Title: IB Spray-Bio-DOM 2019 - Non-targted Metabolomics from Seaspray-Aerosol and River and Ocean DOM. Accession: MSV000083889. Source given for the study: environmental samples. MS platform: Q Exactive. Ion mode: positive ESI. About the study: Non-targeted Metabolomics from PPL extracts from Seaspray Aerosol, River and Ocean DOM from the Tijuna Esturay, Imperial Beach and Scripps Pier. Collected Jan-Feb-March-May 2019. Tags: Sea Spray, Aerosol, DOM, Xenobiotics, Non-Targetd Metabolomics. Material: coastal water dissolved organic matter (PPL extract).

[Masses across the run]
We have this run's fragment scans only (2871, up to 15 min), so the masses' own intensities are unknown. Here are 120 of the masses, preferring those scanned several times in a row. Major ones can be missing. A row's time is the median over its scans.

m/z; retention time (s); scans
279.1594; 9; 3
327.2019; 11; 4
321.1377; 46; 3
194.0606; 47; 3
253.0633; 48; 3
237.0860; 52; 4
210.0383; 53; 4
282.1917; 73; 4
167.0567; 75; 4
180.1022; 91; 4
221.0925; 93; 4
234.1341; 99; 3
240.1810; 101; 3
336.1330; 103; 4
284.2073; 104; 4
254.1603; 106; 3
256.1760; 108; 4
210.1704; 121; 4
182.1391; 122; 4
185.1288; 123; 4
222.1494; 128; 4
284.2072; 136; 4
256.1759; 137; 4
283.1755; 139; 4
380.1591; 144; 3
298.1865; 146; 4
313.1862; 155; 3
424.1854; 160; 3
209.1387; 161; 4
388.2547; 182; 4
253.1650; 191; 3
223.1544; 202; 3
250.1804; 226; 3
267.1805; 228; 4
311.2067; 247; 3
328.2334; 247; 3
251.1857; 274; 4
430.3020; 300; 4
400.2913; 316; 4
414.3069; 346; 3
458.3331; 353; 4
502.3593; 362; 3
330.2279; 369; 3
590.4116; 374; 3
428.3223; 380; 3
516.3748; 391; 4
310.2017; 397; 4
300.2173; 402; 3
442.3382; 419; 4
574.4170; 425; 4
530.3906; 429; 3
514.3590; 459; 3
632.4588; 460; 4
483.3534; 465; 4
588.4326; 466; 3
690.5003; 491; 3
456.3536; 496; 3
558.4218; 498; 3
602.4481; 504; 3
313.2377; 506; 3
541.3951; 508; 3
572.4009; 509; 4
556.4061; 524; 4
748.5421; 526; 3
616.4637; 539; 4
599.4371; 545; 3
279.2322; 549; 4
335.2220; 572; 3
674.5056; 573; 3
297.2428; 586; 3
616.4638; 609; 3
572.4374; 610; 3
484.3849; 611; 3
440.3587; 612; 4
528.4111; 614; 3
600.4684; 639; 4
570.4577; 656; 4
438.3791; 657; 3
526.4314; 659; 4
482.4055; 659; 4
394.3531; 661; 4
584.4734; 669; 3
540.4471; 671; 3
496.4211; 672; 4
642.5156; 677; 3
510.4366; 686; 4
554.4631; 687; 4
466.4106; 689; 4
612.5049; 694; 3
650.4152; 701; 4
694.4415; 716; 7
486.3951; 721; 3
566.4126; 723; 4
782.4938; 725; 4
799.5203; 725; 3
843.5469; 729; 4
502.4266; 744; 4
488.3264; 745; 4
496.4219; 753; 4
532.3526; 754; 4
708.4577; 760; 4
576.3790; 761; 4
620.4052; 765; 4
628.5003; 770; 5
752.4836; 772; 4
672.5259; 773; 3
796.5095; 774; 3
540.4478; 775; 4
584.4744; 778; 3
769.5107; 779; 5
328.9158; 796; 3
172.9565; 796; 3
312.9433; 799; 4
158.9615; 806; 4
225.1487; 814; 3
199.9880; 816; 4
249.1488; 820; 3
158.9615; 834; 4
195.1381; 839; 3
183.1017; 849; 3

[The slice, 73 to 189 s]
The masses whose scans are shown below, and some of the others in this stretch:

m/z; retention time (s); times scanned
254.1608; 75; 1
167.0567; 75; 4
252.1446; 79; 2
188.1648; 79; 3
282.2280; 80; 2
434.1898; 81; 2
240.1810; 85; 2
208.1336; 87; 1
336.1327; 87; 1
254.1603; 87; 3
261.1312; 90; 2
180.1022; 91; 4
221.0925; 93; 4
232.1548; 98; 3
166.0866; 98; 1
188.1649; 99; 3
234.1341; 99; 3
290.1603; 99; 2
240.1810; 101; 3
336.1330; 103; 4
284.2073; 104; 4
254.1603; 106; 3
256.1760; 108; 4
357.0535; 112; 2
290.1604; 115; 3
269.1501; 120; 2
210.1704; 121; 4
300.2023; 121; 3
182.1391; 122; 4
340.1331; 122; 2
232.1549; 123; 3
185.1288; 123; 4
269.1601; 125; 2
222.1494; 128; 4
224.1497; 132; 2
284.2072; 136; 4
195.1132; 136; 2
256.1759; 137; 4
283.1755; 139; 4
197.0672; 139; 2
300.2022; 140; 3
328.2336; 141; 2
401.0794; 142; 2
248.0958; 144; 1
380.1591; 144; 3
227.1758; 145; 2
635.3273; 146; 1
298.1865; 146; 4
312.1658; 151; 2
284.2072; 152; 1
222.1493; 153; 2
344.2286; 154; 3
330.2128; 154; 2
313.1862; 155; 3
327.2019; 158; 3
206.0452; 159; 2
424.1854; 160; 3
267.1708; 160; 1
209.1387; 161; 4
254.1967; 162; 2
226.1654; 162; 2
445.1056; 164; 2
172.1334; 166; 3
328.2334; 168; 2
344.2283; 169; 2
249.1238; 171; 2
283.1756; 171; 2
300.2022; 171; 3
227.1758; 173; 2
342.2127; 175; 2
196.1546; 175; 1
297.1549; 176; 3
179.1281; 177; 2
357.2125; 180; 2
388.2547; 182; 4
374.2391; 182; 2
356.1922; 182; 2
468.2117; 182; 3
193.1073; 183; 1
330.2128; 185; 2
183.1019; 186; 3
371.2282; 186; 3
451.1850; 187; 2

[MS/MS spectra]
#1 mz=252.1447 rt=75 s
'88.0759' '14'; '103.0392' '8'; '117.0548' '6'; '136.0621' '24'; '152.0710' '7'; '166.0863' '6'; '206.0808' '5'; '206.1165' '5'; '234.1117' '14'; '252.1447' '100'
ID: Best ion formula, uncertain: C10H22NO6+. This ion alone may not settle the call.
Peak assignments:
  88.0759: C4H10NO+
  103.0392: C4H7O3+
  117.0548: C5H9O3+
  152.0710: C8H10NO2+
  166.0863: C9H12NO2+
  252.1447: C10H22NO6+ (precursor)

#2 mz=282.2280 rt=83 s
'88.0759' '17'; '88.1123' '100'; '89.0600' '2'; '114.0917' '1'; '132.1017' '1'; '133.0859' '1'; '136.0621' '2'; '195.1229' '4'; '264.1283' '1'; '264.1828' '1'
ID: Small ions: 88.1123 C5H14N+. Formula: undetermined. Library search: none.

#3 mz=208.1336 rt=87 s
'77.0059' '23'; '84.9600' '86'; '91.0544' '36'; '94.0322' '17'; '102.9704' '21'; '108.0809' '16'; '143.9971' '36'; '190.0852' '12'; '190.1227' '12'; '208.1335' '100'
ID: The ion is C12H18NO2+. Some main peaks are unassigned, so the spectrum may be mixed.

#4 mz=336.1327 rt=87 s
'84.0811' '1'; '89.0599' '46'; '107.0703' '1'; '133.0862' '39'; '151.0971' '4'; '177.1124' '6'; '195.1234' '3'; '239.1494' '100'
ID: [M+NH4]+ of C10H22O9S; best candidate, uncertain: O=S(=O)(O)OCCOCCOCCOCCOCCO.
Peak assignments:
  89.0599: C4H9O2+
  177.1124: C8H17O4+
  239.1494: C10H23O6+
Possible structures for C10H22O9S [M+NH4]+ (probability):
  O=S(=O)(O)OCCOCCOCCOCCOCCO (69%)
  none of these (31%)

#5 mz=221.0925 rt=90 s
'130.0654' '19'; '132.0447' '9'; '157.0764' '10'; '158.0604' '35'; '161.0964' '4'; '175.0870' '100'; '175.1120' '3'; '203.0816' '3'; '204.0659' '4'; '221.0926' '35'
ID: [M+H]+ of C11H12N2O3; best candidate, uncertain: Oxindolylalanine, NC(CC1C(=O)Nc2ccccc21)C(=O)O. Likely class: Indoles and derivatives.
Peak assignments:
  130.0654: C9H8N+
  132.0447: C8H6NO+
  157.0764: C10H9N2+
  158.0604: C10H8NO+
  175.0870: C10H11N2O+
  204.0659: C11H10NO3+
  221.0926: C11H13N2O3+ (precursor)
Possible structures for C11H12N2O3 [M+H]+ (probability):
  Oxindolylalanine, NC(CC1C(=O)Nc2ccccc21)C(=O)O (63%)
  O=C(O)C1CC2c3ccccc3NOC2N1 (4%)
  2-(3-amino-2-oxo-3,4-dihydro-1H-quinolin-4-yl)acetic acid, NC1C(=O)Nc2ccccc2C1CC(=O)O (4%)
  O=C(O)C1CC2(O)c3ccccc3NC2N1 (3%)
  none of these (26%)

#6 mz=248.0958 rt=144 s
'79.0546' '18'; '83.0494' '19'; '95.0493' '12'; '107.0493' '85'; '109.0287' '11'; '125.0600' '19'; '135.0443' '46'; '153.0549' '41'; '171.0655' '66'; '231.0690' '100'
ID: The ion is C10H18NO4S+.
Peak assignments:
  79.0546: C6H7+
  83.0494: C5H7O+
  95.0493: C6H7O+
  107.0493: C7H7O+
  109.0287: C6H5O2+
  125.0600: C7H9O2+
  135.0443: C8H7O2+
  153.0549: C8H9O3+
  171.0655: C8H11O4+
  231.0690: C10H15O4S+

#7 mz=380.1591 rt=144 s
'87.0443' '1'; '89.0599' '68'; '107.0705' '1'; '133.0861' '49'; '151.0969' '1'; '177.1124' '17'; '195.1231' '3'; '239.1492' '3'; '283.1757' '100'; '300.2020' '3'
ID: [M+NH4]+ of C12H26O10S; best candidate, uncertain: O=S(=O)(O)OCCOCCOCCOCCOCCOCCO. Likely class: Organic sulfuric acids and derivatives.
Peak assignments:
  89.0599: C4H9O2+
  177.1124: C8H17O4+
  283.1757: C12H27O7+
Possible structures for C12H26O10S [M+NH4]+ (probability):
  O=S(=O)(O)OCCOCCOCCOCCOCCOCCO (63%)
  none of these (37%)

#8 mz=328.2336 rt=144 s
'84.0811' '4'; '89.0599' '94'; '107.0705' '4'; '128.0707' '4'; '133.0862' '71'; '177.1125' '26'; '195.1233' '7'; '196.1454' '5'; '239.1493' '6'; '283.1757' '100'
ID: [M+NH4]+ of C14H30O7; best candidate, uncertain: CCOCCOCCOCCOCCOCCOCCO. Likely class: Organooxygen compounds.
Peak assignments:
  89.0599: C4H9O2+
  177.1125: C8H17O4+
  195.1233: C8H19O5+
  239.1493: C10H23O6+
  283.1757: C12H27O7+
Possible structures for C14H30O7 [M+NH4]+ (probability):
  CCOCCOCCOCCOCCOCCOCCO (61%)
  none of these (39%)

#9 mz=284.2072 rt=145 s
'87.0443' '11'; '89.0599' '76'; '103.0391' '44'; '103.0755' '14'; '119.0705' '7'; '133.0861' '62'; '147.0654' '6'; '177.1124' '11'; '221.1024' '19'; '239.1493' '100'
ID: Ion C12H30NO6+, likely [M+NH4]+ of C12H26O6; structure open.
Peak assignments:
  87.0443: C4H7O2+
  89.0599: C4H9O2+
  103.0391: C4H7O3+
  103.0755: C5H11O2+
  119.0705: C5H11O3+
  147.0654: C6H11O4+
  239.1493: C10H23O6+

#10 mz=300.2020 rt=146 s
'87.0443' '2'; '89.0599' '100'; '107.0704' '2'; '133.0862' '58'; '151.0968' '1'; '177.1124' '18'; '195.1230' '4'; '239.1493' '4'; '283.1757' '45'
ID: Likely Hexaethylene glycol, OCCOCCOCCOCCOCCOCCO (C12H26O7, [M+NH4]+). Likely class: Organooxygen compounds.
Peak assignments:
  89.0599: C4H9O2+ (*CCOCCO)
  283.1757: C12H27O7+
Possible structures for C12H26O7 [M+NH4]+ (probability):
  Hexaethylene glycol, OCCOCCOCCOCCOCCOCCO (77%)
  none of these (23%)

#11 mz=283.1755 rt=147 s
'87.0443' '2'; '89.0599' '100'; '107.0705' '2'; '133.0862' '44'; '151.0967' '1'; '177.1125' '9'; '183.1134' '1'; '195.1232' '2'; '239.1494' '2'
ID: Appears at about the same time as scan 10, and the two masses fit one molecule, C12H26O7, as [M+NH4]+ there and [M+H]+ here. Hexaethylene glycol, C12H26O7, [M+H]+, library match (level 2). SMILES OCCOCCOCCOCCOCCOCCO. Compound class: Organooxygen compounds.
Peak assignments:
  87.0443: C4H7O2+
  89.0599: C4H9O2+ (*CCOCCO)
  151.0967: C6H15O4+ (*OCCOCCOCCO)
  177.1125: C8H17O4+ (*CCOCCOCCOCCO)
  195.1232: C8H19O5+ (*OCCOCCOCCOCCO)
  239.1494: C10H23O6+

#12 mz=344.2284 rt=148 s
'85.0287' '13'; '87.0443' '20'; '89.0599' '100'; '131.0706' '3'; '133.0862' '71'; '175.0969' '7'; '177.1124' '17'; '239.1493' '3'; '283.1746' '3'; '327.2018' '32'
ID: [M+NH4]+ of C14H30O8; best candidate, uncertain: heptaethylene glycol, OCCOCCOCCOCCOCCOCCOCCO. Likely class: Organooxygen compounds.
Peak assignments:
  85.0287: C4H5O2+
  87.0443: C4H7O2+
  89.0599: C4H9O2+
  175.0969: C8H15O4+
  177.1124: C8H17O4+
  327.2018: C14H31O8+
Possible structures for C14H30O8 [M+NH4]+ (probability):
  heptaethylene glycol, OCCOCCOCCOCCOCCOCCOCCO (55%)
  none of these (45%)

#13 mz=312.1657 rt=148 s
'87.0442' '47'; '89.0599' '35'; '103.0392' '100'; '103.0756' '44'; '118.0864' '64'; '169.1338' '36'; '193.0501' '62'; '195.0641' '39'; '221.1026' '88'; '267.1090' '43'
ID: Best ion formula, uncertain: C12H26NO8+.
Peak assignments:
  87.0442: C4H7O2+
  89.0599: C4H9O2+
  103.0392: C4H7O3+
  103.0756: C5H11O2+
  221.1026: C9H17O6+

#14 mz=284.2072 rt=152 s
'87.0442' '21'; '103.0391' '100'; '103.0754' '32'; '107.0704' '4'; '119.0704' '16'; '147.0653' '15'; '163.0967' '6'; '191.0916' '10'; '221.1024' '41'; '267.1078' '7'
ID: Best ion formula, uncertain: C12H30NO6+.
Peak assignments:
  87.0442: C4H7O2+
  103.0391: C4H7O3+
  103.0754: C5H11O2+
  107.0704: C4H11O3+
  119.0704: C5H11O3+
  147.0653: C6H11O4+

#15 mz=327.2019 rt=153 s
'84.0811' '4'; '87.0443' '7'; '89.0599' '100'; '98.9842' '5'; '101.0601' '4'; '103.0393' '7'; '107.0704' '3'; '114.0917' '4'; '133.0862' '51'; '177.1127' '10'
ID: Appears at about the same time as scan 12, and together they fit one molecule, C14H30O8, as [M+NH4]+ there and [M+H]+ here. C14H30O8, seen as [M+H]+; assigned to heptaethylene glycol, OCCOCCOCCOCCOCCOCCOCCO. Likely class: Organooxygen compounds.
Peak assignments:
  87.0443: C4H7O2+
  89.0599: C4H9O2+ (*CCOCCO)
  101.0601: C5H9O2+
  103.0393: C4H7O3+
  177.1127: C8H17O4+ (*CCOCCOCCOCCO)
Possible structures for C14H30O8 [M+H]+ (probability):
  heptaethylene glycol, OCCOCCOCCOCCOCCOCCOCCO (95%)
  none of these (5%)

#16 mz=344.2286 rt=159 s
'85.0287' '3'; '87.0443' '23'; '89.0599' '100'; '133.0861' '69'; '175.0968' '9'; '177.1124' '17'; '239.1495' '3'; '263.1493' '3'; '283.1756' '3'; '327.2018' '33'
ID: Comes out with scan 15, and the two masses fit one molecule, C14H30O8, as [M+H]+ there and [M+NH4]+ here. [M+NH4]+ of C14H30O8; best candidate, uncertain: heptaethylene glycol, OCCOCCOCCOCCOCCOCCOCCO. Likely class: Organooxygen compounds.
Peak assignments:
  87.0443: C4H7O2+
  89.0599: C4H9O2+
  175.0968: C8H15O4+
  177.1124: C8H17O4+
  327.2018: C14H31O8+
Possible structures for C14H30O8 [M+NH4]+ (probability):
  heptaethylene glycol, OCCOCCOCCOCCOCCOCCOCCO (56%)
  none of these (44%)

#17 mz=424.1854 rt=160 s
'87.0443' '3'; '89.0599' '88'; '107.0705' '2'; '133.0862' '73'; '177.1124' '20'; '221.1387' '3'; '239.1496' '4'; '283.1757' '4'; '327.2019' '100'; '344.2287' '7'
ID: [M+NH4]+ of C14H30O11S; best candidate, uncertain: O=S(=O)(O)OCCOCCOCCOCCOCCOCCOCCO. Likely class: Organic sulfuric acids and derivatives.
Peak assignments:
  89.0599: C4H9O2+
  177.1124: C8H17O4+
  239.1496: C10H23O6+
  283.1757: C12H27O7+
  327.2019: C14H31O8+
Possible structures for C14H30O11S [M+NH4]+ (probability):
  O=S(=O)(O)OCCOCCOCCOCCOCCOCCOCCO (69%)
  none of these (31%)

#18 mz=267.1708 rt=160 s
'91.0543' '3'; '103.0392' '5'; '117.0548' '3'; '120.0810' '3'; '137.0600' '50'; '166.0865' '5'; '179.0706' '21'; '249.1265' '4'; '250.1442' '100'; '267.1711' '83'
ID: [M+H]+ of C14H22N2O3; best candidate, uncertain: COc1cc(CCC(=O)NCCCCN)ccc1O. Likely class: Phenols.
Peak assignments:
  103.0392: C4H7O3+
  137.0600: C8H9O2+
  166.0865: C9H12NO2+
  179.0706: C10H11O3+
  250.1442: C14H20NO3+
  267.1711: C14H23N2O3+ (precursor)
Possible structures for C14H22N2O3 [M+H]+ (probability):
  COc1cc(CCC(=O)NCCCCN)ccc1O (70%)
  none of these (30%)

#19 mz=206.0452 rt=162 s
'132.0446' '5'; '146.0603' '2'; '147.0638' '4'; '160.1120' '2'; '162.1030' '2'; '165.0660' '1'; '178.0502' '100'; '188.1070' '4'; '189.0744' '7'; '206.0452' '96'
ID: Likely xanthurenic acid, O=C(O)c1cc(O)c2cccc(O)c2n1 (C10H7NO4, [M+H]+). Likely class: Quinolines and derivatives.
Peak assignments:
  132.0446: C8H6NO+
  178.0502: C9H8NO3+
  206.0452: C10H8NO4+ (precursor)
Possible structures for C10H7NO4 [M+H]+ (probability):
  xanthurenic acid, O=C(O)c1cc(O)c2cccc(O)c2n1 (72%)
  none of these (28%)

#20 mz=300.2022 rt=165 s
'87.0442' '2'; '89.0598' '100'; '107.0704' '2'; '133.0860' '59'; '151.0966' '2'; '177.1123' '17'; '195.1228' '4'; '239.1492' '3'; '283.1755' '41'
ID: Likely Hexaethylene glycol, OCCOCCOCCOCCOCCOCCO (C12H26O7, [M+NH4]+). Likely class: Organooxygen compounds.
Peak assignments:
  89.0598: C4H9O2+ (*CCOCCO)
  283.1755: C12H27O7+
Possible structures for C12H26O7 [M+NH4]+ (probability):
  Hexaethylene glycol, OCCOCCOCCOCCOCCOCCO (77%)
  none of these (23%)

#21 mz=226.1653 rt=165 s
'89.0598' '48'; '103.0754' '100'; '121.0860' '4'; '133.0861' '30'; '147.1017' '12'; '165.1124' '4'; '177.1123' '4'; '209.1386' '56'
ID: Likely COCCOCCOCCOCCO (C9H20O5, [M+NH4]+). Likely class: Organooxygen compounds.
Peak assignments:
  89.0598: C4H9O2+
  103.0754: C5H11O2+ (*CCOCCOC)
  147.1017: C7H15O3+ (*CCOCCOCCOC)
  165.1124: C7H17O4+
  209.1386: C9H21O5+
Possible structures for C9H20O5 [M+NH4]+ (probability):
  COCCOCCOCCOCCO (81%)
  none of these (19%)

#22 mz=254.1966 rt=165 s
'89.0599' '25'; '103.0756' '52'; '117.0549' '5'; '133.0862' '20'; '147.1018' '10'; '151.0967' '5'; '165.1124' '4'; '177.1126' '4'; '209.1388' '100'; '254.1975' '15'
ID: Ion C11H28NO5+, likely [M+NH4]+ of C11H24O5; structure open. Likely class: Organooxygen compounds.
Peak assignments:
  89.0599: C4H9O2+
  103.0756: C5H11O2+
  117.0549: C5H9O3+
  151.0967: C6H15O4+
  209.1388: C9H21O5+
  254.1975: C11H28NO5+ (precursor)
Possible structures for C11H24O5 [M+NH4]+ (probability):
  1-[2-[2-(2-ethoxyethoxy)ethoxy]ethoxy]-2-methoxyethane, CCOCCOCCOCCOCCOC (21%)
  none of these (79%)

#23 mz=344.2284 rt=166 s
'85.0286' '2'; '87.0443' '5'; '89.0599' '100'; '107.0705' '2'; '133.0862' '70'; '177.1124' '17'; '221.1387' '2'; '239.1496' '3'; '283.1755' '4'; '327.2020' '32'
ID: [M+NH4]+ of C14H30O8; best candidate, uncertain: heptaethylene glycol, OCCOCCOCCOCCOCCOCCOCCO. Likely class: Organooxygen compounds.
Peak assignments:
  87.0443: C4H7O2+
  89.0599: C4H9O2+
  177.1124: C8H17O4+
  327.2020: C14H31O8+
Possible structures for C14H30O8 [M+NH4]+ (probability):
  heptaethylene glycol, OCCOCCOCCOCCOCCOCCOCCO (56%)
  none of these (44%)

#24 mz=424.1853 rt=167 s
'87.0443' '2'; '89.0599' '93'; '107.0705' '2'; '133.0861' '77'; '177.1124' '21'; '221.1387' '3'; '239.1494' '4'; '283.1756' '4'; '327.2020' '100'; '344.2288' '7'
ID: [M+NH4]+ of C14H30O11S; best candidate, uncertain: O=S(=O)(O)OCCOCCOCCOCCOCCOCCOCCO. Likely class: Organic sulfuric acids and derivatives.
Peak assignments:
  89.0599: C4H9O2+
  177.1124: C8H17O4+
  239.1494: C10H23O6+
  327.2020: C14H31O8+
Possible structures for C14H30O11S [M+NH4]+ (probability):
  O=S(=O)(O)OCCOCCOCCOCCOCCOCCOCCO (69%)
  none of these (31%)

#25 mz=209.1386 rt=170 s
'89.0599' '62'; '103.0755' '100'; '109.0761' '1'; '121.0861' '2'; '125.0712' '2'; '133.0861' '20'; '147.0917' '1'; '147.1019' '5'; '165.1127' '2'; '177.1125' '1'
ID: Appears at about the same time as scan 21, and the two masses fit one molecule, C9H20O5, as [M+NH4]+ there and [M+H]+ here. Likely COCCOCCOCCOCCO (C9H20O5, [M+H]+). Likely class: Organooxygen compounds.
Peak assignments:
  89.0599: C4H9O2+
  103.0755: C5H11O2+ (*CCOCCOC)
  147.1019: C7H15O3+ (*CCOCCOCCOC)
Possible structures for C9H20O5 [M+H]+ (probability):
  COCCOCCOCCOCCO (82%)
  none of these (18%)

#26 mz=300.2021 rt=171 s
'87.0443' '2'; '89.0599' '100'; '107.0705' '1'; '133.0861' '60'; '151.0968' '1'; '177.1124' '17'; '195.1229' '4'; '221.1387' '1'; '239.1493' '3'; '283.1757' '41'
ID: Likely Hexaethylene glycol, OCCOCCOCCOCCOCCOCCO (C12H26O7, [M+NH4]+). Likely class: Organooxygen compounds.
Peak assignments:
  89.0599: C4H9O2+ (*CCOCCO)
  283.1757: C12H27O7+
Possible structures for C12H26O7 [M+NH4]+ (probability):
  Hexaethylene glycol, OCCOCCOCCOCCOCCOCCO (77%)
  none of these (23%)

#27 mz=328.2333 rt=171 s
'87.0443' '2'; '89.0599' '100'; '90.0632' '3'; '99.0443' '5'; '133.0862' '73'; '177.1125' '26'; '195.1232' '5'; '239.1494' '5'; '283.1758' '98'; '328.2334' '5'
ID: [M+NH4]+ of C14H30O7; best candidate, uncertain: CCOCCOCCOCCOCCOCCOCCO. Likely class: Organooxygen compounds.
Peak assignments:
  89.0599: C4H9O2+
  99.0443: C5H7O2+
  177.1125: C8H17O4+
  195.1232: C8H19O5+
  239.1494: C10H23O6+
  283.1758: C12H27O7+
  328.2334: C14H34NO7+ (precursor)
Possible structures for C14H30O7 [M+NH4]+ (probability):
  CCOCCOCCOCCOCCOCCOCCO (63%)
  none of these (37%)

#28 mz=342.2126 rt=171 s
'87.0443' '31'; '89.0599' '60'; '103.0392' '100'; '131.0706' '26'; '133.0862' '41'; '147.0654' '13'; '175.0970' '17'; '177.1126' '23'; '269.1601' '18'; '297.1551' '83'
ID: Tentatively CCOC(=O)COCCOCCOCCOCCOCCO or a related isomer (C14H28O8, [M+NH4]+).
Peak assignments:
  87.0443: C4H7O2+
  89.0599: C4H9O2+
  103.0392: C4H7O3+
  131.0706: C6H11O3+
  147.0654: C6H11O4+
  175.0970: C8H15O4+
  177.1126: C8H17O4+
  269.1601: C11H25O7+
  297.1551: C12H25O8+
Possible structures for C14H28O8 [M+NH4]+ (probability):
  CCOC(=O)COCCOCCOCCOCCOCCO (42%)
  none of these (58%)

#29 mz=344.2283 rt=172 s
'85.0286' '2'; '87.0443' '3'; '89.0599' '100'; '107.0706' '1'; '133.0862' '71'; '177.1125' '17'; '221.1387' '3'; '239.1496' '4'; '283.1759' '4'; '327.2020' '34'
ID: [M+NH4]+ of C14H30O8; best candidate, uncertain: heptaethylene glycol, OCCOCCOCCOCCOCCOCCOCCO. Likely class: Organooxygen compounds.
Peak assignments:
  89.0599: C4H9O2+
  177.1125: C8H17O4+
  283.1759: C12H27O7+
  327.2020: C14H31O8+
Possible structures for C14H30O8 [M+NH4]+ (probability):
  heptaethylene glycol, OCCOCCOCCOCCOCCOCCOCCO (56%)
  none of these (44%)

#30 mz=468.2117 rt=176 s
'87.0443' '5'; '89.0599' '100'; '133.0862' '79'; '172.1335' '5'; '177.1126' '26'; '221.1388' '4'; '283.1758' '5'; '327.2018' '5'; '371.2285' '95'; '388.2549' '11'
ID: [M+NH4]+ of C16H34O12S; best candidate, uncertain: O=S(=O)(O)OCCOCCOCCOCCOCCOCCOCCOCCO. Likely class: Organic sulfuric acids and derivatives.
Peak assignments:
  87.0443: C4H7O2+
  89.0599: C4H9O2+
  172.1335: C9H18NO2+
  177.1126: C8H17O4+
  283.1758: C12H27O7+
  327.2018: C14H31O8+
  371.2285: C16H35O9+
Possible structures for C16H34O12S [M+NH4]+ (probability):
  O=S(=O)(O)OCCOCCOCCOCCOCCOCCOCCOCCO (66%)
  none of these (34%)

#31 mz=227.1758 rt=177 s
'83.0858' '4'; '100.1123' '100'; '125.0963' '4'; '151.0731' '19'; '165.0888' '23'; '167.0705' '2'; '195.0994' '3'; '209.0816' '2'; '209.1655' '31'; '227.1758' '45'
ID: [M+H]+ of C12H22N2O2; best candidate, uncertain: 1,8-diazacyclotetradecane-2,7-dione, O=C1CCCCC(=O)NCCCCCCN1.
Peak assignments:
  83.0858: C6H11+
  100.1123: C6H14N+
  209.1655: C12H21N2O+
  227.1758: C12H23N2O2+ (precursor)
Possible structures for C12H22N2O2 [M+H]+ (probability):
  1,8-diazacyclotetradecane-2,7-dione, O=C1CCCCC(=O)NCCCCCCN1 (58%)
  none of these (42%)

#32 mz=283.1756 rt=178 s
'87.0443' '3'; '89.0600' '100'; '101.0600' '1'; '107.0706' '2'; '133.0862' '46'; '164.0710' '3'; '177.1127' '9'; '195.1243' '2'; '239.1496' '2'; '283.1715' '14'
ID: This mass peaks at the same time as that of scan 20, and together they fit one molecule, C12H26O7, as [M+NH4]+ there and [M+H]+ here. Level 2: Hexaethylene glycol | C12H26O7 | [M+H]+ | C(O)COCCOCCOCCOCCOCCO. Belongs to Organooxygen compounds.
Peak assignments:
  87.0443: C4H7O2+
  89.0600: C4H9O2+ (*CCOCCO)
  177.1127: C8H17O4+ (*CCOCCOCCOCCO)
  239.1496: C10H23O6+

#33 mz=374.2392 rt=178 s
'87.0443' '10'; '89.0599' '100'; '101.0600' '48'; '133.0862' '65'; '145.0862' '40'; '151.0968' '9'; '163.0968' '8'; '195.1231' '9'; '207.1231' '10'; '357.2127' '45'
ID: Tentatively 1,3-bis[2-[2-(2-hydroxyethoxy)ethoxy]ethoxy]propan-2-ol, OCCOCCOCCOCC(O)COCCOCCOCCO or a related isomer (C15H32O9, [M+NH4]+). Likely class: Glycerolipids.
Peak assignments:
  87.0443: C4H7O2+
  89.0599: C4H9O2+
  101.0600: C5H9O2+
  145.0862: C7H13O3+
  151.0968: C6H15O4+
  163.0968: C7H15O4+
  195.1231: C8H19O5+
  357.2127: C15H33O9+
Possible structures for C15H32O9 [M+NH4]+ (probability):
  1,3-bis[2-[2-(2-hydroxyethoxy)ethoxy]ethoxy]propan-2-ol, OCCOCCOCCOCC(O)COCCOCCOCCO (32%)
  OCCOCCOCC(COCCOCCO)OCCOCCO (7%)
  OCCOCCOCCOCCOCCOCCOCC(O)CO (4%)
  none of these (57%)

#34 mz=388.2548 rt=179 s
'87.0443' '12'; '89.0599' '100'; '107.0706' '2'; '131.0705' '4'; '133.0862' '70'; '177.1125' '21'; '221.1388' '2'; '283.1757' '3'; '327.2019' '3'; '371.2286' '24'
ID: [M+NH4]+ of C16H34O9; best candidate, uncertain: Octaethylene glycol, OCCOCCOCCOCCOCCOCCOCCOCCO. Likely class: Organooxygen compounds.
Peak assignments:
  87.0443: C4H7O2+
  89.0599: C4H9O2+
  131.0705: C6H11O3+
  177.1125: C8H17O4+
  371.2286: C16H35O9+
Possible structures for C16H34O9 [M+NH4]+ (probability):
  Octaethylene glycol, OCCOCCOCCOCCOCCOCCOCCOCCO (59%)
  none of these (41%)

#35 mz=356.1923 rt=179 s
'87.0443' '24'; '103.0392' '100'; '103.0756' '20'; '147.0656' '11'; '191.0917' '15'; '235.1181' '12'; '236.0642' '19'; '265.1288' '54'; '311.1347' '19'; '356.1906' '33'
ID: [M+NH4]+ of C14H26O9; best candidate, uncertain: CCOC(=O)COCCOCCOCCOCCOCC(=O)O. Likely class: Carboxylic acids and derivatives.
Peak assignments:
  87.0443: C4H7O2+
  103.0392: C4H7O3+
  103.0756: C5H11O2+
  147.0656: C6H11O4+
  191.0917: C8H15O5+
  235.1181: C10H19O6+
  265.1288: C11H21O7+
  311.1347: C12H23O9+
  356.1906: C14H30NO9+ (precursor)
Possible structures for C14H26O9 [M+NH4]+ (probability):
  CCOC(=O)COCCOCCOCCOCCOCC(=O)O (67%)
  none of these (33%)

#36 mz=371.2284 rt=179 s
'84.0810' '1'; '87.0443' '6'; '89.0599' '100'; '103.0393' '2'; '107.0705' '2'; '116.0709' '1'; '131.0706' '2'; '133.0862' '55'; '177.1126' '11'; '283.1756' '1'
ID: Elutes with scan 34, and the two masses fit one molecule, C16H34O9, as [M+NH4]+ there and [M+H]+ here. [M+H]+ of C16H34O9; best candidate, uncertain: Octaethylene glycol, OCCOCCOCCOCCOCCOCCOCCOCCO. Likely class: Organooxygen compounds.
Peak assignments:
  87.0443: C4H7O2+
  89.0599: C4H9O2+
  177.1126: C8H17O4+
Possible structures for C16H34O9 [M+H]+ (probability):
  Octaethylene glycol, OCCOCCOCCOCCOCCOCCOCCOCCO (70%)
  none of these (30%)

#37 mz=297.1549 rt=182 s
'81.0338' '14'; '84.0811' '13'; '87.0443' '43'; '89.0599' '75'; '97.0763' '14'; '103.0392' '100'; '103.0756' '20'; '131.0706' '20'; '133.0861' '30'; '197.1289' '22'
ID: Small ions: 131.0706 C6H11O3+, 103.0756 C5H11O2+, 103.0392 C4H7O3+, 97.0763 C5H9N2+, 89.0599 C4H9O2+, 87.0443 C4H7O2+, 84.0811 C5H10N+, 81.0338 C5H5O+. Formula: undetermined. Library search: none.

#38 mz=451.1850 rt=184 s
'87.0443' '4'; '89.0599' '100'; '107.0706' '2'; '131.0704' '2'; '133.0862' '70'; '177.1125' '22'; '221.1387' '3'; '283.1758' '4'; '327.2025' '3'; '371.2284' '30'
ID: [M+H]+ of C16H34O12S; best candidate, uncertain: O=S(=O)(O)OCCOCCOCCOCCOCCOCCOCCOCCO. Likely class: Organic sulfuric acids and derivatives.
Peak assignments:
  87.0443: C4H7O2+
  89.0599: C4H9O2+
  177.1125: C8H17O4+
  371.2284: C16H35O9+
Possible structures for C16H34O12S [M+H]+ (probability):
  O=S(=O)(O)OCCOCCOCCOCCOCCOCCOCCOCCO (52%)
  none of these (48%)

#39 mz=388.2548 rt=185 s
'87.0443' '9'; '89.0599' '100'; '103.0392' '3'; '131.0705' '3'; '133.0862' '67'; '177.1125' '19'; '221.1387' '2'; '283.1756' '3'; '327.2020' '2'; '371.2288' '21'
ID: [M+NH4]+ of C16H34O9; best candidate, uncertain: Octaethylene glycol, OCCOCCOCCOCCOCCOCCOCCOCCO. Likely class: Organooxygen compounds.
Peak assignments:
  87.0443: C4H7O2+
  89.0599: C4H9O2+
  177.1125: C8H17O4+
  371.2288: C16H35O9+
Possible structures for C16H34O9 [M+NH4]+ (probability):
  Octaethylene glycol, OCCOCCOCCOCCOCCOCCOCCOCCO (59%)
  none of these (41%)

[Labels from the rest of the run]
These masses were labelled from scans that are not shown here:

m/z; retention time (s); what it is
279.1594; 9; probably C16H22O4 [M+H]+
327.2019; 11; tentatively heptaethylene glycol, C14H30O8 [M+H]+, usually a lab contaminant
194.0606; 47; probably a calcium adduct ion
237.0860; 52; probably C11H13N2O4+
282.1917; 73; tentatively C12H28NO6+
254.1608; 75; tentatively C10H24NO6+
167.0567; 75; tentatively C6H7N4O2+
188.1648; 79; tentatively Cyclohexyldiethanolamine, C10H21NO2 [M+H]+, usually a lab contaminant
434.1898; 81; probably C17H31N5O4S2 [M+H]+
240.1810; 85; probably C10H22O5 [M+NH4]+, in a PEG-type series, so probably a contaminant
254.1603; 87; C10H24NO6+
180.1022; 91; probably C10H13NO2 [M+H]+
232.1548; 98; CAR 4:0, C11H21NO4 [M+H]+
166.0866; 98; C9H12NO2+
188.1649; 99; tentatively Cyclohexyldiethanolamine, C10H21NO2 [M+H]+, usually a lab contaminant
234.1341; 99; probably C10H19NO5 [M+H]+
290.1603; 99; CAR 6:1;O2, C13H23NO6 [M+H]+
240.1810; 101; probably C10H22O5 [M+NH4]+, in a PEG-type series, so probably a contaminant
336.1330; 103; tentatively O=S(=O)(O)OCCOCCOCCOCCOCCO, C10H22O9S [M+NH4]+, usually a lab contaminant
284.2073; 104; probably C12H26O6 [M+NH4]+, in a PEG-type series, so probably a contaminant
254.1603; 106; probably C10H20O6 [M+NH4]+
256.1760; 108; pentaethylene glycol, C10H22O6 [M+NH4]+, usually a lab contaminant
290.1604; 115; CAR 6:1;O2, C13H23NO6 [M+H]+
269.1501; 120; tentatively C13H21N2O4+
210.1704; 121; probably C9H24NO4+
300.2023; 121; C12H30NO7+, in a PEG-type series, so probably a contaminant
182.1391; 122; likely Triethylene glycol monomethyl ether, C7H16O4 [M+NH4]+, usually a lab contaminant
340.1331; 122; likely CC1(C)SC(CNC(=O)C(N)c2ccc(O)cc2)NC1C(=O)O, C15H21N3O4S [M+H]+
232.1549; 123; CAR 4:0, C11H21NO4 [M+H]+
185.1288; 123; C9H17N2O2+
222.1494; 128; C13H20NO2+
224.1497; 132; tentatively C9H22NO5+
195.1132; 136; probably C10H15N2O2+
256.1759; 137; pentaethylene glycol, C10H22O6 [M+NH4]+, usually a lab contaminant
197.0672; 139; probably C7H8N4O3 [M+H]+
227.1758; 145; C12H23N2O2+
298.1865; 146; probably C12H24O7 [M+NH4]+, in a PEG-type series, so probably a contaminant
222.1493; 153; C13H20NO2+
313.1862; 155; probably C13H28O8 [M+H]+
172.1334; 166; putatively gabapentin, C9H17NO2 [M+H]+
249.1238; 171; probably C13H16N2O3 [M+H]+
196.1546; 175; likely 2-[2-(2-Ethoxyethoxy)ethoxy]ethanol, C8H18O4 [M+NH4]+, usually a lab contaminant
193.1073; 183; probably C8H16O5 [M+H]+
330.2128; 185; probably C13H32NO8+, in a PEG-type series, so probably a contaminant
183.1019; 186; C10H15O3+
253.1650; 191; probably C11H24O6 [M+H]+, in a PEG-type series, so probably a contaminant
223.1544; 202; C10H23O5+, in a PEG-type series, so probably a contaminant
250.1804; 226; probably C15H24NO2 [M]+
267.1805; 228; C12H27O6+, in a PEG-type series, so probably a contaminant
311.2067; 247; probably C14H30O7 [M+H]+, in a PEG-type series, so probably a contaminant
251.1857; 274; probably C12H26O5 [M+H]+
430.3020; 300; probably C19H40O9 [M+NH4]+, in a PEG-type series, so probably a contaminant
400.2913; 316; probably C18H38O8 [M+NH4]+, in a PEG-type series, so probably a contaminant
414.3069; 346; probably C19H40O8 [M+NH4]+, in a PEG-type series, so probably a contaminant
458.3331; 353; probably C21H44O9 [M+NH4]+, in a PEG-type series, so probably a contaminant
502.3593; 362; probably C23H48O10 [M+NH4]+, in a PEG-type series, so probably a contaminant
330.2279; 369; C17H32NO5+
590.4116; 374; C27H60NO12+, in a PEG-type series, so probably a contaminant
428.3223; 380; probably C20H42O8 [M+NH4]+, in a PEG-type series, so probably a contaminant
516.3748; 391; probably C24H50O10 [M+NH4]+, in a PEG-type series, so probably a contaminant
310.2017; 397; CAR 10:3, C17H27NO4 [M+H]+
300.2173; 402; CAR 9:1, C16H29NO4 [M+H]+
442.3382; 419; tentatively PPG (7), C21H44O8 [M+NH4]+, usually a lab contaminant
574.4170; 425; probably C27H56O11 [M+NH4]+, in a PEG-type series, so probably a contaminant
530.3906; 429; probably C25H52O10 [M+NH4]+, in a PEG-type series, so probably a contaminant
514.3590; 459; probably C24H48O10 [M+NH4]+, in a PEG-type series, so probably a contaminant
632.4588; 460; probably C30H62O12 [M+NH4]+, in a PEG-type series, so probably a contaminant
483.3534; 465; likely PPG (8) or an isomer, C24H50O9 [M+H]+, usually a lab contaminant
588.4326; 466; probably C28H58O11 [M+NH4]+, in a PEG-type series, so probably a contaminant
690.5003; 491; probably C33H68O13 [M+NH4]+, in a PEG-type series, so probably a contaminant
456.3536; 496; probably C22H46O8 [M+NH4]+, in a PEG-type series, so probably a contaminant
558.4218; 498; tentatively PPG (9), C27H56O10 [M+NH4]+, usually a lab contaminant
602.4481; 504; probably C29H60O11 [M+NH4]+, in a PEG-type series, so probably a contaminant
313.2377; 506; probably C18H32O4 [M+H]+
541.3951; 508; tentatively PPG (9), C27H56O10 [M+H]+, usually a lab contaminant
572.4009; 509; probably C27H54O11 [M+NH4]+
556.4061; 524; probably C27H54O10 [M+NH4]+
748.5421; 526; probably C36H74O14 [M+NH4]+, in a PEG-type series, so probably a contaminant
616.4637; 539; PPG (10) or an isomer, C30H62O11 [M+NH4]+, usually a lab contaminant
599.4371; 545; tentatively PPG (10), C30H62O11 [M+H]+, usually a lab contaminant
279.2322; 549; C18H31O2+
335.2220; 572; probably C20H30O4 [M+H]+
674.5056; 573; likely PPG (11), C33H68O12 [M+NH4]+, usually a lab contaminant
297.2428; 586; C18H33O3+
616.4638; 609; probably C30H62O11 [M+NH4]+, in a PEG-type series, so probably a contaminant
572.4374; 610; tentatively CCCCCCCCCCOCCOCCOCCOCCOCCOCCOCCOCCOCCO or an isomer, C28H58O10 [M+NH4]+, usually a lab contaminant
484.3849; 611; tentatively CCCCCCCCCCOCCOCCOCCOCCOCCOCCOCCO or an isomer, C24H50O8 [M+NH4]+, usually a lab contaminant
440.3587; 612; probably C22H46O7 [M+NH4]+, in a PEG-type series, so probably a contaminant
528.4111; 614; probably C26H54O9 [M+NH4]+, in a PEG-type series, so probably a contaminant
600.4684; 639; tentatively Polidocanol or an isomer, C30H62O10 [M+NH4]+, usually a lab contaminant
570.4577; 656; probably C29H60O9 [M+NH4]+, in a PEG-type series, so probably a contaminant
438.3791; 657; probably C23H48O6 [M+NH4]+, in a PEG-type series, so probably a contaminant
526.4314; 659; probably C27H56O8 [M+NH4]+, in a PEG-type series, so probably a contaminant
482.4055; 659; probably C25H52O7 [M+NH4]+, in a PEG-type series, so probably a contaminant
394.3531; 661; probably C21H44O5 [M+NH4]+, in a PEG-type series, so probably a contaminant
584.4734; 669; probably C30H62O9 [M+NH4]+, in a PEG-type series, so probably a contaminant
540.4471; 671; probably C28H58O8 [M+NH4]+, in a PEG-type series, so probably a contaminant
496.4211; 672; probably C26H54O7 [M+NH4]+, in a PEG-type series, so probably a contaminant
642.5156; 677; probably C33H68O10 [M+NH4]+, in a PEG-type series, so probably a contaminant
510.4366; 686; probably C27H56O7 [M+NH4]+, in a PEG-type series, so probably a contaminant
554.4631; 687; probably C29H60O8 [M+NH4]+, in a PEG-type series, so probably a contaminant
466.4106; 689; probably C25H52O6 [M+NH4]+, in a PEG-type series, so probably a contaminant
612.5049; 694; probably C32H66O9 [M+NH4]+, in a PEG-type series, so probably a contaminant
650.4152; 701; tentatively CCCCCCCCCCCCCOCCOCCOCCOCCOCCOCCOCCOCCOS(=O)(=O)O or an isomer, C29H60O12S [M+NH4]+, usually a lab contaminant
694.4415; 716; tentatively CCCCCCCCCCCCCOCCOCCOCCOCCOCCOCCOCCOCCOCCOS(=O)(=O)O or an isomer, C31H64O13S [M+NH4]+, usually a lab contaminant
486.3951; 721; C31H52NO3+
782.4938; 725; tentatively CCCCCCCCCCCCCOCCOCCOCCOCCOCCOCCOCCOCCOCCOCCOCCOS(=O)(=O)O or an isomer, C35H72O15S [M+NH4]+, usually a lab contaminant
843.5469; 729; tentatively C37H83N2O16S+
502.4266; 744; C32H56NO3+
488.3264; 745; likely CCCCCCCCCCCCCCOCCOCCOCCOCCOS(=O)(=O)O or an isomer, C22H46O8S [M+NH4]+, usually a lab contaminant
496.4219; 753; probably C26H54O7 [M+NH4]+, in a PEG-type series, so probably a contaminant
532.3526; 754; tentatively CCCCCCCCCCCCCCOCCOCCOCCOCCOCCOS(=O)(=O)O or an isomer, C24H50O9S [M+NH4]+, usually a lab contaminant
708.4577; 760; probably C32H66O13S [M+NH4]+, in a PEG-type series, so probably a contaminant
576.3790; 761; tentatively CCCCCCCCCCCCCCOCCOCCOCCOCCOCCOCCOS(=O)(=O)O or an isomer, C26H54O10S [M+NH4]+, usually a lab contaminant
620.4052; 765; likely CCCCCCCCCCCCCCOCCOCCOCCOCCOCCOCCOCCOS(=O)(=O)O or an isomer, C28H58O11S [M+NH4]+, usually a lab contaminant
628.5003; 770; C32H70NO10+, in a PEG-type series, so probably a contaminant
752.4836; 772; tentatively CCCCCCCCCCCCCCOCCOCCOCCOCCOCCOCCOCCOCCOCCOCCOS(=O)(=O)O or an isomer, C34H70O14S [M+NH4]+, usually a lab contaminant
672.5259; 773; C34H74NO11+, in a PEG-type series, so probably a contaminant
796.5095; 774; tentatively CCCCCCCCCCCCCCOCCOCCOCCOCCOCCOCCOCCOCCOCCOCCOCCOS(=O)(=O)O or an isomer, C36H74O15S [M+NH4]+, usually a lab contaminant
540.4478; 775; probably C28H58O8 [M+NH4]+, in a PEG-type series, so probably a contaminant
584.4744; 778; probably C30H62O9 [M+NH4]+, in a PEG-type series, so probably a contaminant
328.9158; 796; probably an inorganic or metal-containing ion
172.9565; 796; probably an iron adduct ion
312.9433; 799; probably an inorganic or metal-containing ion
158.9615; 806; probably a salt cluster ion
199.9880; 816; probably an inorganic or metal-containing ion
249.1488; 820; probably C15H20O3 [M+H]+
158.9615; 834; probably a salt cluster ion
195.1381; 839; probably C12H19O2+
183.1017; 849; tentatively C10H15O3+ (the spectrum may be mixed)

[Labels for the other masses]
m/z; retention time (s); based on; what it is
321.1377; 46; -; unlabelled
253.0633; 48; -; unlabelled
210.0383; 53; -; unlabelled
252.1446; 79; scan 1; tentatively C10H22NO6+
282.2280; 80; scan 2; unlabelled
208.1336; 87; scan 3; probably C12H18NO2+ (the spectrum may be mixed)
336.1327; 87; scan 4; tentatively O=S(=O)(O)OCCOCCOCCOCCOCCO, C10H22O9S [M+NH4]+, usually a lab contaminant
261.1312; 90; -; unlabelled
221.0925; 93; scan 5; tentatively Oxindolylalanine, C11H12N2O3 [M+H]+
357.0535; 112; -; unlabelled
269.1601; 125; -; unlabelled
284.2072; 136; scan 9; probably C12H26O6 [M+NH4]+, in a PEG-type series, so probably a contaminant
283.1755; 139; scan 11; putatively Hexaethylene glycol, C12H26O7 [M+H]+, usually a lab contaminant
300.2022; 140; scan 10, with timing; probably [M+NH4]+ of the molecule that gives 283.1755 (putatively Hexaethylene glycol), usually a lab contaminant
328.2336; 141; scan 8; tentatively CCOCCOCCOCCOCCOCCOCCO, C14H30O7 [M+NH4]+, usually a lab contaminant
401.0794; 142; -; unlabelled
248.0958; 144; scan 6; C10H18NO4S+
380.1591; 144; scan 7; tentatively O=S(=O)(O)OCCOCCOCCOCCOCCOCCO, C12H26O10S [M+NH4]+, usually a lab contaminant
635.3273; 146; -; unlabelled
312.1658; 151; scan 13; tentatively C12H26NO8+
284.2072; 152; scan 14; tentatively C12H30NO6+, in a PEG-type series, so probably a contaminant
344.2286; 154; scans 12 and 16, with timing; probably [M+NH4]+ of the molecule that gives 327.2019 (heptaethylene glycol), usually a lab contaminant
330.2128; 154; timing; probably [M+NH4]+ of the molecule that gives 313.1862 (C13H28O8)
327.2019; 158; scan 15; heptaethylene glycol, C14H30O8 [M+H]+, usually a lab contaminant
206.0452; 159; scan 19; likely xanthurenic acid, C10H7NO4 [M+H]+
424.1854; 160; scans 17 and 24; tentatively O=S(=O)(O)OCCOCCOCCOCCOCCOCCOCCO, C14H30O11S [M+NH4]+, usually a lab contaminant
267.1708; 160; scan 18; tentatively COc1cc(CCC(=O)NCCCCN)ccc1O, C14H22N2O3 [M+H]+
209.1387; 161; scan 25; likely COCCOCCOCCOCCO, C9H20O5 [M+H]+, usually a lab contaminant
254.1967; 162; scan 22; probably C11H24O5 [M+NH4]+
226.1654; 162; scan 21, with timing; probably [M+NH4]+ of the molecule that gives 209.1387 (likely COCCOCCOCCOCCO), usually a lab contaminant
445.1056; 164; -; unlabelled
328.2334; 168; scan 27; tentatively CCOCCOCCOCCOCCOCCOCCO, C14H30O7 [M+NH4]+, usually a lab contaminant
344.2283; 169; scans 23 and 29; tentatively heptaethylene glycol, C14H30O8 [M+NH4]+, usually a lab contaminant
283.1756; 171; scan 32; putatively Hexaethylene glycol, C12H26O7 [M+H]+, usually a lab contaminant
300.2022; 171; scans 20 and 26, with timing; probably [M+NH4]+ of the molecule that gives 283.1756 (putatively Hexaethylene glycol), usually a lab contaminant
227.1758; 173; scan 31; tentatively 1,8-diazacyclotetradecane-2,7-dione, C12H22N2O2 [M+H]+, usually a lab contaminant
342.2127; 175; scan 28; tentatively CCOC(=O)COCCOCCOCCOCCOCCO or an isomer, C14H28O8 [M+NH4]+, usually a lab contaminant
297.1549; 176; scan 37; unlabelled
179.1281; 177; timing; probably [M+H]+ of the molecule that gives 196.1546 (likely 2-[2-(2-Ethoxyethoxy)ethoxy]ethanol), usually a lab contaminant
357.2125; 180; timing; probably [M+H]+ of the molecule that gives 374.2391 (C15H32O9), usually a lab contaminant
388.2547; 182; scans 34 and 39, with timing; probably [M+NH4]+ of the molecule that gives 371.2282 (tentatively Octaethylene glycol), usually a lab contaminant
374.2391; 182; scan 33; tentatively 1,3-bis[2-[2-(2-hydroxyethoxy)ethoxy]ethoxy]propan-2-ol or an isomer, C15H32O9 [M+NH4]+, usually a lab contaminant
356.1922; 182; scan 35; tentatively CCOC(=O)COCCOCCOCCOCCOCC(=O)O, C14H26O9 [M+NH4]+, usually a lab contaminant
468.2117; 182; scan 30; tentatively O=S(=O)(O)OCCOCCOCCOCCOCCOCCOCCOCCO, C16H34O12S [M+NH4]+, usually a lab contaminant
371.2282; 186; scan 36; tentatively Octaethylene glycol, C16H34O9 [M+H]+, usually a lab contaminant
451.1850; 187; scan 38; tentatively O=S(=O)(O)OCCOCCOCCOCCOCCOCCOCCOCCO, C16H34O12S [M+H]+, usually a lab contaminant
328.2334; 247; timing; probably [M+NH4]+ of the molecule that gives 311.2067 (C14H30O7), in a PEG-type series, so probably a contaminant
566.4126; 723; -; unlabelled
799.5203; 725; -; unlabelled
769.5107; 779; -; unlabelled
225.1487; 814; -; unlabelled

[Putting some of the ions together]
- At 139 s, 2 masses probably come from one molecule, putatively Hexaethylene glycol (C12H26O7), usually a lab contaminant: 283.1755 [M+H]+ and 300.2022 [M+NH4]+.
- At 155 s, 2 masses probably come from one molecule, C13H28O8: 313.1862 [M+H]+ and 330.2128 [M+NH4]+.
- At 158 s, 2 masses probably come from one molecule, heptaethylene glycol (C14H30O8), usually a lab contaminant: 327.2019 [M+H]+ and 344.2286 [M+NH4]+.
- At 161 s, 2 masses probably come from one molecule, likely COCCOCCOCCOCCO (C9H20O5), usually a lab contaminant: 209.1387 [M+H]+ and 226.1654 [M+NH4]+.
- At 171 s, 2 masses probably come from one molecule, putatively Hexaethylene glycol (C12H26O7), usually a lab contaminant: 283.1756 [M+H]+ and 300.2022 [M+NH4]+.
- At 175 s, 2 masses probably come from one molecule, likely 2-[2-(2-Ethoxyethoxy)ethoxy]ethanol (C8H18O4), usually a lab contaminant: 196.1546 [M+NH4]+ and 179.1281 [M+H]+.
- At 182 s, 2 masses probably come from one molecule, tentatively 1,3-bis[2-[2-(2-hydroxyethoxy)ethoxy]ethoxy]propan-2-ol or an isomer (C15H32O9), usually a lab contaminant: 374.2391 [M+NH4]+ and 357.2125 [M+H]+.
- At 186 s, 2 masses probably come from one molecule, tentatively Octaethylene glycol (C16H34O9), usually a lab contaminant: 371.2282 [M+H]+ and 388.2547 [M+NH4]+.
- At 247 s, 2 masses probably come from one molecule, C14H30O7, in a PEG-type series, so probably a contaminant: 311.2067 [M+H]+ and 328.2334 [M+NH4]+.